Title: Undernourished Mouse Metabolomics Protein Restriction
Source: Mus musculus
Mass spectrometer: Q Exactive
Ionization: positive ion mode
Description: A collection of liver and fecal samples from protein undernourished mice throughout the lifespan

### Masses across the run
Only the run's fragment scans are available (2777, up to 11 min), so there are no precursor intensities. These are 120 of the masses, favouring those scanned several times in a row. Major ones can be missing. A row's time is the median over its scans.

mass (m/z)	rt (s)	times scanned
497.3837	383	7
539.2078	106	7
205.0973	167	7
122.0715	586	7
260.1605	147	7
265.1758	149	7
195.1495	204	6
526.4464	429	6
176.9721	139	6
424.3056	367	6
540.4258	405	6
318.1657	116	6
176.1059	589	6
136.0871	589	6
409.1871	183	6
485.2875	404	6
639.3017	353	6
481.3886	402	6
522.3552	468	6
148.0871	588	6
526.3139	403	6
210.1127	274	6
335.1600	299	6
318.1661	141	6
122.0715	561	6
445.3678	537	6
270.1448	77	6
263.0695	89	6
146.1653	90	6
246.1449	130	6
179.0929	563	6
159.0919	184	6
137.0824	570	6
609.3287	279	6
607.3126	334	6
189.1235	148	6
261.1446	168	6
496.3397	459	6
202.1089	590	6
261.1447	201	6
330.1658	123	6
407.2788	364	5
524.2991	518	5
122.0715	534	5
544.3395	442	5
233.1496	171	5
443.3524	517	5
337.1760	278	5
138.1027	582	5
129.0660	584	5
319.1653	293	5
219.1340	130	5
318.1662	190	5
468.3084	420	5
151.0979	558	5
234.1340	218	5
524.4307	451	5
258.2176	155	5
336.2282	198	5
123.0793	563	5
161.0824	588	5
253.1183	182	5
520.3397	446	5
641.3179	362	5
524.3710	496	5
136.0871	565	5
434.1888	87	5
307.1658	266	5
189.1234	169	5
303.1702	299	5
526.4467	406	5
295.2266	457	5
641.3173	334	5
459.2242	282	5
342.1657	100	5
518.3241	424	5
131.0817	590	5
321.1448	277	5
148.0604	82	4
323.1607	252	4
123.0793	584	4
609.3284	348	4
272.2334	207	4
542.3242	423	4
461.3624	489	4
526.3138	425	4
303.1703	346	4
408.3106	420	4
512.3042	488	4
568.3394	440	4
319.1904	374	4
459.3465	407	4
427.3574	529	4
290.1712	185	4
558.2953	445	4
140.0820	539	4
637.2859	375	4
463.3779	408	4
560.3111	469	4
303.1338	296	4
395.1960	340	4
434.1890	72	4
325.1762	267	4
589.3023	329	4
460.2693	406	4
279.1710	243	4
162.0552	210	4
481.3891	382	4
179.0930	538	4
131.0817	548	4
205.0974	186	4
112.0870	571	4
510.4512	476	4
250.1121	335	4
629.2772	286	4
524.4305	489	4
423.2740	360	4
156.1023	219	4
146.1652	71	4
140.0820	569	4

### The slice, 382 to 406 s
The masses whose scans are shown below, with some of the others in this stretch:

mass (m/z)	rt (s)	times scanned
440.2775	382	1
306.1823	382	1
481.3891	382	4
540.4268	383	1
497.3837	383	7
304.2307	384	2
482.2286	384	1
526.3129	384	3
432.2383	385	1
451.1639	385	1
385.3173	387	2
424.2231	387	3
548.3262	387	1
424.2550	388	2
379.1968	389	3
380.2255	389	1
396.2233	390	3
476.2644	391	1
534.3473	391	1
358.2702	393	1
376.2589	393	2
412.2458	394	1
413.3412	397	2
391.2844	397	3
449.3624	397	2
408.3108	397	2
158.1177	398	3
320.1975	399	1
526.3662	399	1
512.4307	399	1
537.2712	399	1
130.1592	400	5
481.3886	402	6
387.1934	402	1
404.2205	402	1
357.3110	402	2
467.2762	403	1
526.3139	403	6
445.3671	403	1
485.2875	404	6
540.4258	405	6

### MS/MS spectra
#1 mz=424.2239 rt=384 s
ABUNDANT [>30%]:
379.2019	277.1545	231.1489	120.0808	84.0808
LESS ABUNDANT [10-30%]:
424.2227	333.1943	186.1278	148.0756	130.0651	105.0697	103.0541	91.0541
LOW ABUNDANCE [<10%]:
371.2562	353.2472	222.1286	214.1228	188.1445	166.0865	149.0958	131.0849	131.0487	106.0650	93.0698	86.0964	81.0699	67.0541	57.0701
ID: Ion C24H30N3O4+, likely [M+H]+ of C24H29N3O4; structure open. Likely class: Carboxylic acids and derivatives.
Assigned peaks:
424.2227 C24H30N3O4+ precursor
379.2019 C23H27N2O3+ (CH3NO lost)
333.1943 C19H27NO4+•
277.1545 C15H21N2O3+
231.1489 C14H19N2O+
222.1286 C16H16N+
186.1278 C13H16N+
149.0958 C10H13O+
148.0756 C9H10NO+
130.0651 C9H8N+
120.0808 C8H10N+
106.0650 C7H8N+
105.0697 C8H9+
103.0541 C8H7+
93.0698 C7H9+
91.0541 C7H7+
86.0964 C5H12N+
84.0808 C5H10N+

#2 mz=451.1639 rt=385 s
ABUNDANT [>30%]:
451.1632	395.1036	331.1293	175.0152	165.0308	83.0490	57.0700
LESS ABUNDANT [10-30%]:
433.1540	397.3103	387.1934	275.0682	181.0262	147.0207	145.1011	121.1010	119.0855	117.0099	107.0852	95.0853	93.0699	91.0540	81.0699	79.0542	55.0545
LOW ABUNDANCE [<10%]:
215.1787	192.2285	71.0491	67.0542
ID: Ion formula probably C19H33O8P2+.
Assigned peaks:
451.1632 C19H33O8P2+ precursor
433.1540 C19H31O7P2+ (H2O lost)
215.1787 C16H23+
181.0262 C5H10O5P+
175.0152 C6H8O4P+
165.0308 C5H10O4P+
147.0207 C5H8O3P+
145.1011 C11H13+
121.1010 C9H13+
119.0855 C9H11+
107.0852 C8H11+
95.0853 C7H11+
93.0699 C7H9+
91.0540 C7H7+
83.0490 C5H7O+
81.0699 C6H9+
79.0542 C6H7+
71.0491 C4H7O+
67.0542 C5H7+
57.0700 C4H9+
55.0545 C4H7+

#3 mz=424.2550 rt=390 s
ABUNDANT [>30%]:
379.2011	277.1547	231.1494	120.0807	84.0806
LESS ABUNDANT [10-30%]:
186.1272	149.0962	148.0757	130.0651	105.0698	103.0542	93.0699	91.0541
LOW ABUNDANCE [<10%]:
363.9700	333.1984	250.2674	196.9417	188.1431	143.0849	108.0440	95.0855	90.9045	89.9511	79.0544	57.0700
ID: Low-mass fragments fit 149.0962 C10H13O+, 143.0849 C11H11+, 130.0651 C9H8N+, 120.0807 C8H10N+, 105.0698 C8H9+, 103.0542 C8H7+, 95.0855 C7H11+, 93.0699 C7H9+, 91.0541 C7H7+, 84.0806 C5H10N+, 79.0544 C6H7+, 57.0700 C4H9+.

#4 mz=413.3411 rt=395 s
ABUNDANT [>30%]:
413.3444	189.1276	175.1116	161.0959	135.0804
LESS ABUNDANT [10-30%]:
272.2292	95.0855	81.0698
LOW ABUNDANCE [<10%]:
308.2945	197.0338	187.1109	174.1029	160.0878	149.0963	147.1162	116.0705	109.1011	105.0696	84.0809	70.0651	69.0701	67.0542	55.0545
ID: Composition C28H45O2+; not identified further. Likely class: Prenol lipids.
Assigned peaks:
413.3444 C28H45O2+ precursor
189.1276 C13H17O+
187.1109 C13H15O+
175.1116 C12H15O+
161.0959 C11H13O+
149.0963 C10H13O+
147.1162 C11H15+
135.0804 C9H11O+
109.1011 C8H13+
105.0696 C8H9+
95.0855 C7H11+
81.0698 C6H9+
69.0701 C5H9+
67.0542 C5H7+
55.0545 C4H7+

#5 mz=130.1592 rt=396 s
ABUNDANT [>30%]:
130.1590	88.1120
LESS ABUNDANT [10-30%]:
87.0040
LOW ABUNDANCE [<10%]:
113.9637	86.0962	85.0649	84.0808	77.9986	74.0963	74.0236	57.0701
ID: Composition C8H20N+; not identified further. Likely class: Organonitrogen compounds.
Assigned peaks:
130.1590 C8H20N+ precursor
88.1120 C5H14N+ (C3H6 lost)
74.0963 C4H12N+ (C4H8 lost)
57.0701 C4H9+ (C4H11N lost)

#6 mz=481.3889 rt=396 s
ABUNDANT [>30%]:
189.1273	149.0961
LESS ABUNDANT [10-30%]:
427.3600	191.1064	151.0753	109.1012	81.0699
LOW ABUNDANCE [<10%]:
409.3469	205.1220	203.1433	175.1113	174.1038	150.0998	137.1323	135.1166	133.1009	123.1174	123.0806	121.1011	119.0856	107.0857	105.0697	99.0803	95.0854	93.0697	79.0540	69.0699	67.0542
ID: Ion formula probably C29H53O5+.
Assigned peaks:
409.3469 C29H45O+
205.1220 C13H17O2+
203.1433 C14H19O+
191.1064 C12H15O2+
189.1273 C13H17O+
175.1113 C12H15O+
151.0753 C9H11O2+
149.0961 C10H13O+
123.1174 C9H15+
121.1011 C9H13+
109.1012 C8H13+
99.0803 C6H11O+
95.0854 C7H11+
93.0697 C7H9+
81.0699 C6H9+
69.0699 C5H9+

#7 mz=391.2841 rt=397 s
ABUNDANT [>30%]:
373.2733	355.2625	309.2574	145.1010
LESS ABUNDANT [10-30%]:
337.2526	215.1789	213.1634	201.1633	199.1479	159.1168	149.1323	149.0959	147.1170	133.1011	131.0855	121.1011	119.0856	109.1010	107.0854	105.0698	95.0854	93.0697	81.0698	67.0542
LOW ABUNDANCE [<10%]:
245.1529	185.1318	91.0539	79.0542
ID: Composition C24H39O4+; not identified further. Likely class: Steroids and steroid derivatives.
Assigned peaks:
373.2733 C24H37O3+ (H2O lost)
355.2625 C24H35O2+ (2 H2O lost)
337.2526 C24H33O+ (3 H2O lost)
309.2574 C23H33+
245.1529 C16H21O2+
215.1789 C16H23+
213.1634 C16H21+
201.1633 C15H21+
199.1479 C15H19+
185.1318 C14H17+
159.1168 C12H15+
149.1323 C11H17+
149.0959 C10H13O+
147.1170 C11H15+
145.1010 C11H13+
133.1011 C10H13+
131.0855 C10H11+
121.1011 C9H13+
119.0856 C9H11+
109.1010 C8H13+
107.0854 C8H11+
105.0698 C8H9+
95.0854 C7H11+
93.0697 C7H9+
91.0539 C7H7+
81.0698 C6H9+
79.0542 C6H7+
67.0542 C5H7+

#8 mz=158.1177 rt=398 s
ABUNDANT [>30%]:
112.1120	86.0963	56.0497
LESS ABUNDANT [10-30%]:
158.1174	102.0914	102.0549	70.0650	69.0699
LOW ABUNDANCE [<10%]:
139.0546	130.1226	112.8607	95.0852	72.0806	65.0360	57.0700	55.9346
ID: Ion C8H16NO2+, likely [M+H]+ of C8H15NO2; structure open.
Assigned peaks:
158.1174 C8H16NO2+ precursor
130.1226 C7H16NO+ (CO lost)
112.1120 C7H14N+ (CH2O2 lost)
102.0914 C5H12NO+ (C3H4O lost)
102.0549 C4H8NO2+ (C4H8 lost)
95.0852 C7H11+ (CH5NO2 lost)
86.0963 C5H12N+ (C3H4O2 lost)
70.0650 C4H8N+ (C4H8O2 lost)
69.0699 C5H9+ (C3H7NO2 lost)
57.0700 C4H9+
56.0497 C3H6N+
Ranked candidates for C8H15NO2 [M+H]+:
13% 2-(ethenylamino)-4-methylpentanoic acid, C=CNC(CC(C)C)C(=O)O
4% 2-methyl-4-(2-methylpropyl)-1,3-oxazolidin-5-one, CC(C)CC1NC(C)OC1=O
83% other

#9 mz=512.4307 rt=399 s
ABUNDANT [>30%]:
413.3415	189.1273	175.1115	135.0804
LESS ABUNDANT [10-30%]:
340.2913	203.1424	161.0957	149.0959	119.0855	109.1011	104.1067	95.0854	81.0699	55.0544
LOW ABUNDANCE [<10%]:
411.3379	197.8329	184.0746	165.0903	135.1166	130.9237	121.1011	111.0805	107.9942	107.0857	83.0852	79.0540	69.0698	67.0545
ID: The ion is best explained as C30H58NO5+.
Assigned peaks:
413.3415 C28H45O2+
203.1424 C14H19O+
189.1273 C13H17O+
175.1115 C12H15O+
165.0903 C10H13O2+
161.0957 C11H13O+
149.0959 C10H13O+
135.1166 C10H15+
135.0804 C9H11O+
121.1011 C9H13+
119.0855 C9H11+
111.0805 C7H11O+
109.1011 C8H13+
107.0857 C8H11+
95.0854 C7H11+
83.0852 C6H11+
81.0699 C6H9+
79.0540 C6H7+
69.0698 C5H9+
67.0545 C5H7+
55.0544 C4H7+

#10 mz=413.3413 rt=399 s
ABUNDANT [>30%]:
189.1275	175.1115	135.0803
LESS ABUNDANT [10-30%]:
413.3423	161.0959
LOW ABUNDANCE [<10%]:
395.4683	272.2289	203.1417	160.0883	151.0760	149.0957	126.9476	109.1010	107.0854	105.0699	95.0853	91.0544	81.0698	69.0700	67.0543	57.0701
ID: Composition C28H45O2+; not identified further. Likely class: Prenol lipids.
Assigned peaks:
413.3423 C28H45O2+ precursor
189.1275 C13H17O+
175.1115 C12H15O+
161.0959 C11H13O+
149.0957 C10H13O+
135.0803 C9H11O+
109.1010 C8H13+
107.0854 C8H11+
95.0853 C7H11+
81.0698 C6H9+
69.0700 C5H9+

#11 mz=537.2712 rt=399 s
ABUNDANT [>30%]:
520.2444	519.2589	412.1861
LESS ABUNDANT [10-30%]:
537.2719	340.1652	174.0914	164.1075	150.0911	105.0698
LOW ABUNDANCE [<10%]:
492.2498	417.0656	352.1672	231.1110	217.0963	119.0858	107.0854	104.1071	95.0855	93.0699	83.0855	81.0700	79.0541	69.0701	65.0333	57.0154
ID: Composition C29H37N4O6+; not identified further.
Assigned peaks:
537.2719 C29H37N4O6+ precursor
520.2444 C29H34N3O6+ (NH3 lost)
519.2589 C29H35N4O5+ (H2O lost)
492.2498 C28H34N3O5+ (CH3NO lost)
412.1861 C22H26N3O5+
340.1652 C19H22N3O3+
217.0963 C12H13N2O2+
174.0914 C11H12NO+
164.1075 C10H14NO+
150.0911 C9H12NO+
119.0858 C9H11+
107.0854 C8H11+
105.0698 C8H9+
104.1071 C5H14NO+
95.0855 C7H11+
93.0699 C7H9+
83.0855 C6H11+
81.0700 C6H9+
79.0541 C6H7+
69.0701 C5H9+

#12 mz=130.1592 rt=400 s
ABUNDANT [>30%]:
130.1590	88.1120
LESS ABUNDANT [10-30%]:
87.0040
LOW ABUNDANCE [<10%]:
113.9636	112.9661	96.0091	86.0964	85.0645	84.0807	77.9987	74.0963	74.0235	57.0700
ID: Composition C8H20N+; not identified further. Likely class: Organonitrogen compounds.
Assigned peaks:
130.1590 C8H20N+ precursor
88.1120 C5H14N+ (C3H6 lost)
86.0964 C5H12N+ (C3H8 lost)
74.0963 C4H12N+ (C4H8 lost)
57.0700 C4H9+ (C4H11N lost)

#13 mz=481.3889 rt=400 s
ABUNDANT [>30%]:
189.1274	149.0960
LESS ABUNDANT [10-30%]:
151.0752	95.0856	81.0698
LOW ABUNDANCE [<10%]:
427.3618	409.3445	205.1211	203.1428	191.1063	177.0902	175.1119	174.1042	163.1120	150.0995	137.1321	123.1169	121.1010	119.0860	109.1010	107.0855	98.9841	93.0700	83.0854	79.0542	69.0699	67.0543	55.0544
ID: Ion formula probably C29H53O5+.
Assigned peaks:
409.3445 C29H45O+
203.1428 C14H19O+
191.1063 C12H15O2+
189.1274 C13H17O+
175.1119 C12H15O+
151.0752 C9H11O2+
149.0960 C10H13O+
137.1321 C10H17+
121.1010 C9H13+
109.1010 C8H13+
107.0855 C8H11+
95.0856 C7H11+
93.0700 C7H9+
83.0854 C6H11+
81.0698 C6H9+
79.0542 C6H7+
69.0699 C5H9+
67.0543 C5H7+

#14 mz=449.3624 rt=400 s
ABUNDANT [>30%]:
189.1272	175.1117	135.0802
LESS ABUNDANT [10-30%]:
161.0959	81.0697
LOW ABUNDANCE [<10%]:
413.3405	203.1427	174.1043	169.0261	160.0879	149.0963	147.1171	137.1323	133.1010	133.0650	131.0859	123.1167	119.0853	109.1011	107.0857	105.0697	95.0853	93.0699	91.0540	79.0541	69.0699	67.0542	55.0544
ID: Ion formula probably C28H49O4+. Likely class: Prenol lipids.
Assigned peaks:
413.3405 C28H45O2+ (2 H2O lost)
203.1427 C14H19O+
189.1272 C13H17O+
175.1117 C12H15O+
161.0959 C11H13O+
149.0963 C10H13O+
147.1171 C11H15+
135.0802 C9H11O+
131.0859 C10H11+
123.1167 C9H15+
109.1011 C8H13+
107.0857 C8H11+
105.0697 C8H9+
95.0853 C7H11+
93.0699 C7H9+
91.0540 C7H7+
81.0697 C6H9+
79.0541 C6H7+
69.0699 C5H9+

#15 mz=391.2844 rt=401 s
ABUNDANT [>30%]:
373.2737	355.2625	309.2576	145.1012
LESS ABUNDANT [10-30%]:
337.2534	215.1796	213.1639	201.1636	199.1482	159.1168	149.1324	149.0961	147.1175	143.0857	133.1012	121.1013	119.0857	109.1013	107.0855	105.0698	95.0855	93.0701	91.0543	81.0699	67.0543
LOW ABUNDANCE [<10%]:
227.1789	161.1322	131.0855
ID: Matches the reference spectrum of 12-Ketolithocholic acid. Formula C24H38O4, ion [M+H]+, structure C1CC(C(C)CCC(=O)O)C2(C)C(=O)CC3C(CCC4CC(O)CCC43C)C12. Class: Lipids and lipid-like molecules > Steroids and steroid derivatives.
Assigned peaks:
373.2737 C24H37O3+ (H2O lost)
355.2625 C24H35O2+ (2 H2O lost)
337.2534 C24H33O+ (3 H2O lost)
309.2576 C23H33+
227.1789 C17H23+
215.1796 C16H23+
213.1639 C16H21+
201.1636 C15H21+
199.1482 C15H19+
161.1322 C12H17+
159.1168 C12H15+
149.1324 C11H17+
147.1175 C11H15+
145.1012 C11H13+
143.0857 C11H11+
133.1012 C10H13+
131.0855 C10H11+
121.1013 C9H13+
119.0857 C9H11+
109.1013 C8H13+
107.0855 C8H11+
105.0698 C8H9+
95.0855 C7H11+
93.0701 C7H9+
91.0543 C7H7+
81.0699 C6H9+

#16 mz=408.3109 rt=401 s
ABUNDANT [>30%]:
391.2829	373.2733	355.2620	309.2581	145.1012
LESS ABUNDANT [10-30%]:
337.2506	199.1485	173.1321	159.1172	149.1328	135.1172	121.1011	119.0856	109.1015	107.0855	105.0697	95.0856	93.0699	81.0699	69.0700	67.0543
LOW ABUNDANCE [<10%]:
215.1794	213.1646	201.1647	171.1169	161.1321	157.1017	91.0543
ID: Comes out with scan 15, and the two masses fit one molecule, C24H38O4, as [M+H]+ there and [M+NH4]+ here. Neutral formula C24H38O4 ([M+NH4]+); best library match 12-Ketolithocholic acid, SMILES C(=O)(O)CCC(C)C1CCC2C3CCC4CC(O)CCC4(C)C3CC(=O)C12C. Compound class: Steroids and steroid derivatives.
Assigned peaks:
391.2829 C24H39O4+ (NH3 lost)
373.2733 C24H37O3+ (H2O + NH3 lost)
355.2620 C24H35O2+ (2 H2O + NH3 lost)
309.2581 C23H33+
215.1794 C16H23+
213.1646 C16H21+
199.1485 C15H19+
173.1321 C13H17+
171.1169 C13H15+
161.1321 C12H17+
159.1172 C12H15+
157.1017 C12H13+
149.1328 C11H17+
145.1012 C11H13+
135.1172 C10H15+
121.1011 C9H13+
119.0856 C9H11+
109.1015 C8H13+
107.0855 C8H11+
105.0697 C8H9+
95.0856 C7H11+
93.0699 C7H9+
91.0543 C7H7+
81.0699 C6H9+
69.0700 C5H9+
67.0543 C5H7+

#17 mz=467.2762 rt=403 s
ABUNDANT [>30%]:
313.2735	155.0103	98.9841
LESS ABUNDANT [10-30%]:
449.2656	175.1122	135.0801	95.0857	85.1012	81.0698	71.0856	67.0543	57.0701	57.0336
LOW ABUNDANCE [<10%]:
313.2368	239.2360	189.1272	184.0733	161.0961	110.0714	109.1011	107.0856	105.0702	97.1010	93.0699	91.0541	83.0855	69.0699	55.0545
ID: Ion formula probably C22H44O8P+.
Assigned peaks:
449.2656 C22H42O7P+ (H2O lost)
313.2735 C19H37O3+
313.2368 C18H33O4+
239.2360 C16H31O+
189.1272 C13H17O+
175.1122 C12H15O+
161.0961 C11H13O+
155.0103 C3H8O5P+
135.0801 C9H11O+
109.1011 C8H13+
107.0856 C8H11+
98.9841 H4O4P+
97.1010 C7H13+
95.0857 C7H11+
93.0699 C7H9+
85.1012 C6H13+
83.0855 C6H11+
81.0698 C6H9+
71.0856 C5H11+
69.0699 C5H9+
67.0543 C5H7+
57.0701 C4H9+
57.0336 C3H5O+
55.0545 C4H7+

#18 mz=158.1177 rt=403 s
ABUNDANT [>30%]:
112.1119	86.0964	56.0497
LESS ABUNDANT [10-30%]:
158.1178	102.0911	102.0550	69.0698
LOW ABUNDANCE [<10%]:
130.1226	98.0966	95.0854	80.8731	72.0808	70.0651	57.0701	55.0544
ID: Ion C8H16NO2+, likely [M+H]+ of C8H15NO2; structure open.
Assigned peaks:
158.1178 C8H16NO2+ precursor
130.1226 C7H16NO+ (CO lost)
112.1119 C7H14N+ (CH2O2 lost)
102.0911 C5H12NO+ (C3H4O lost)
102.0550 C4H8NO2+ (C4H8 lost)
86.0964 C5H12N+ (C3H4O2 lost)
70.0651 C4H8N+ (C4H8O2 lost)
69.0698 C5H9+ (C3H7NO2 lost)
57.0701 C4H9+
56.0497 C3H6N+
Ranked candidates for C8H15NO2 [M+H]+:
13% 2-(ethenylamino)-4-methylpentanoic acid, C=CNC(CC(C)C)C(=O)O
4% 2-methyl-4-(2-methylpropyl)-1,3-oxazolidin-5-one, CC(C)CC1NC(C)OC1=O
83% other

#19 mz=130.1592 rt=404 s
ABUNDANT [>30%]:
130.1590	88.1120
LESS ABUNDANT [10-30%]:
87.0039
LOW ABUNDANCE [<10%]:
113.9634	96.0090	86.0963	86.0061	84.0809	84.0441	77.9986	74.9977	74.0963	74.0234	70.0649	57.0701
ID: Composition C8H20N+; not identified further. Likely class: Organonitrogen compounds.
Assigned peaks:
130.1590 C8H20N+ precursor
88.1120 C5H14N+ (C3H6 lost)
74.0963 C4H12N+ (C4H8 lost)
57.0701 C4H9+ (C4H11N lost)

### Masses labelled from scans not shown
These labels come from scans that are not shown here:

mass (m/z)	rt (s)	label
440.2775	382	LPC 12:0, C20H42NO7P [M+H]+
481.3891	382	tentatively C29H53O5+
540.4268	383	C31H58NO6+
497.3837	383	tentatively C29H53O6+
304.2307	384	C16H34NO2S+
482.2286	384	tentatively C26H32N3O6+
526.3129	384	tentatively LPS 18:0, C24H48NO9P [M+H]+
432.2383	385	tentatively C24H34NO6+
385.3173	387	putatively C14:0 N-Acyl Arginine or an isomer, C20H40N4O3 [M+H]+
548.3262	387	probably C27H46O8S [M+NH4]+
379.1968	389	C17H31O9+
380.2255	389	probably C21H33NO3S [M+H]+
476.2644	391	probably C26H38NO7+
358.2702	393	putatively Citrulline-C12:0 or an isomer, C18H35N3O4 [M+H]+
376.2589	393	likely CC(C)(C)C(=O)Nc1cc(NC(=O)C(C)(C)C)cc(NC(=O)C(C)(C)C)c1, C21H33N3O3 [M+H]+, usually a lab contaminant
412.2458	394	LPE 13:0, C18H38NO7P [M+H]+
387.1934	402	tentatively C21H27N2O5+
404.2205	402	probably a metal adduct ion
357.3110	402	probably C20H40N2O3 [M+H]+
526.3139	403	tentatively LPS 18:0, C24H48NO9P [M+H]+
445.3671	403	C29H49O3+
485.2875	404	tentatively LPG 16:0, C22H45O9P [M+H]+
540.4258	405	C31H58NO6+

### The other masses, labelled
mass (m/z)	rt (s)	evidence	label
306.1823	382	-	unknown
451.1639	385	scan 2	tentatively C19H33O8P2+
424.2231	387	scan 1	probably C24H29N3O4 [M+H]+
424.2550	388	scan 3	unknown
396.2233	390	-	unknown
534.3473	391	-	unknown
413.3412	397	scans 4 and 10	C28H45O2+
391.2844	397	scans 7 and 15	putatively 12-Ketolithocholic acid, C24H38O4 [M+H]+
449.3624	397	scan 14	tentatively C28H49O4+
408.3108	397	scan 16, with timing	probably [M+NH4]+ of the molecule that gives 391.2844 (putatively 12-Ketolithocholic acid)
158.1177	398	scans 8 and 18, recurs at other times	probably C8H15NO2 [M+H]+ (perhaps background, or a peak's tail)
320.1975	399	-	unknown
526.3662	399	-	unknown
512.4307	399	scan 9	C30H58NO5+
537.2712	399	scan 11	C29H37N4O6+
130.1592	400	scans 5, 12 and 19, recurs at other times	C8H20N+ (perhaps background, or a peak's tail)
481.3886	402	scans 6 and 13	tentatively C29H53O5+
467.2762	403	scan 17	tentatively C22H44O8P+

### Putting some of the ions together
- At 397 s, 2 masses probably come from one molecule, putatively 12-Ketolithocholic acid (C24H38O4): 391.2844 [M+H]+ and 408.3108 [M+NH4]+.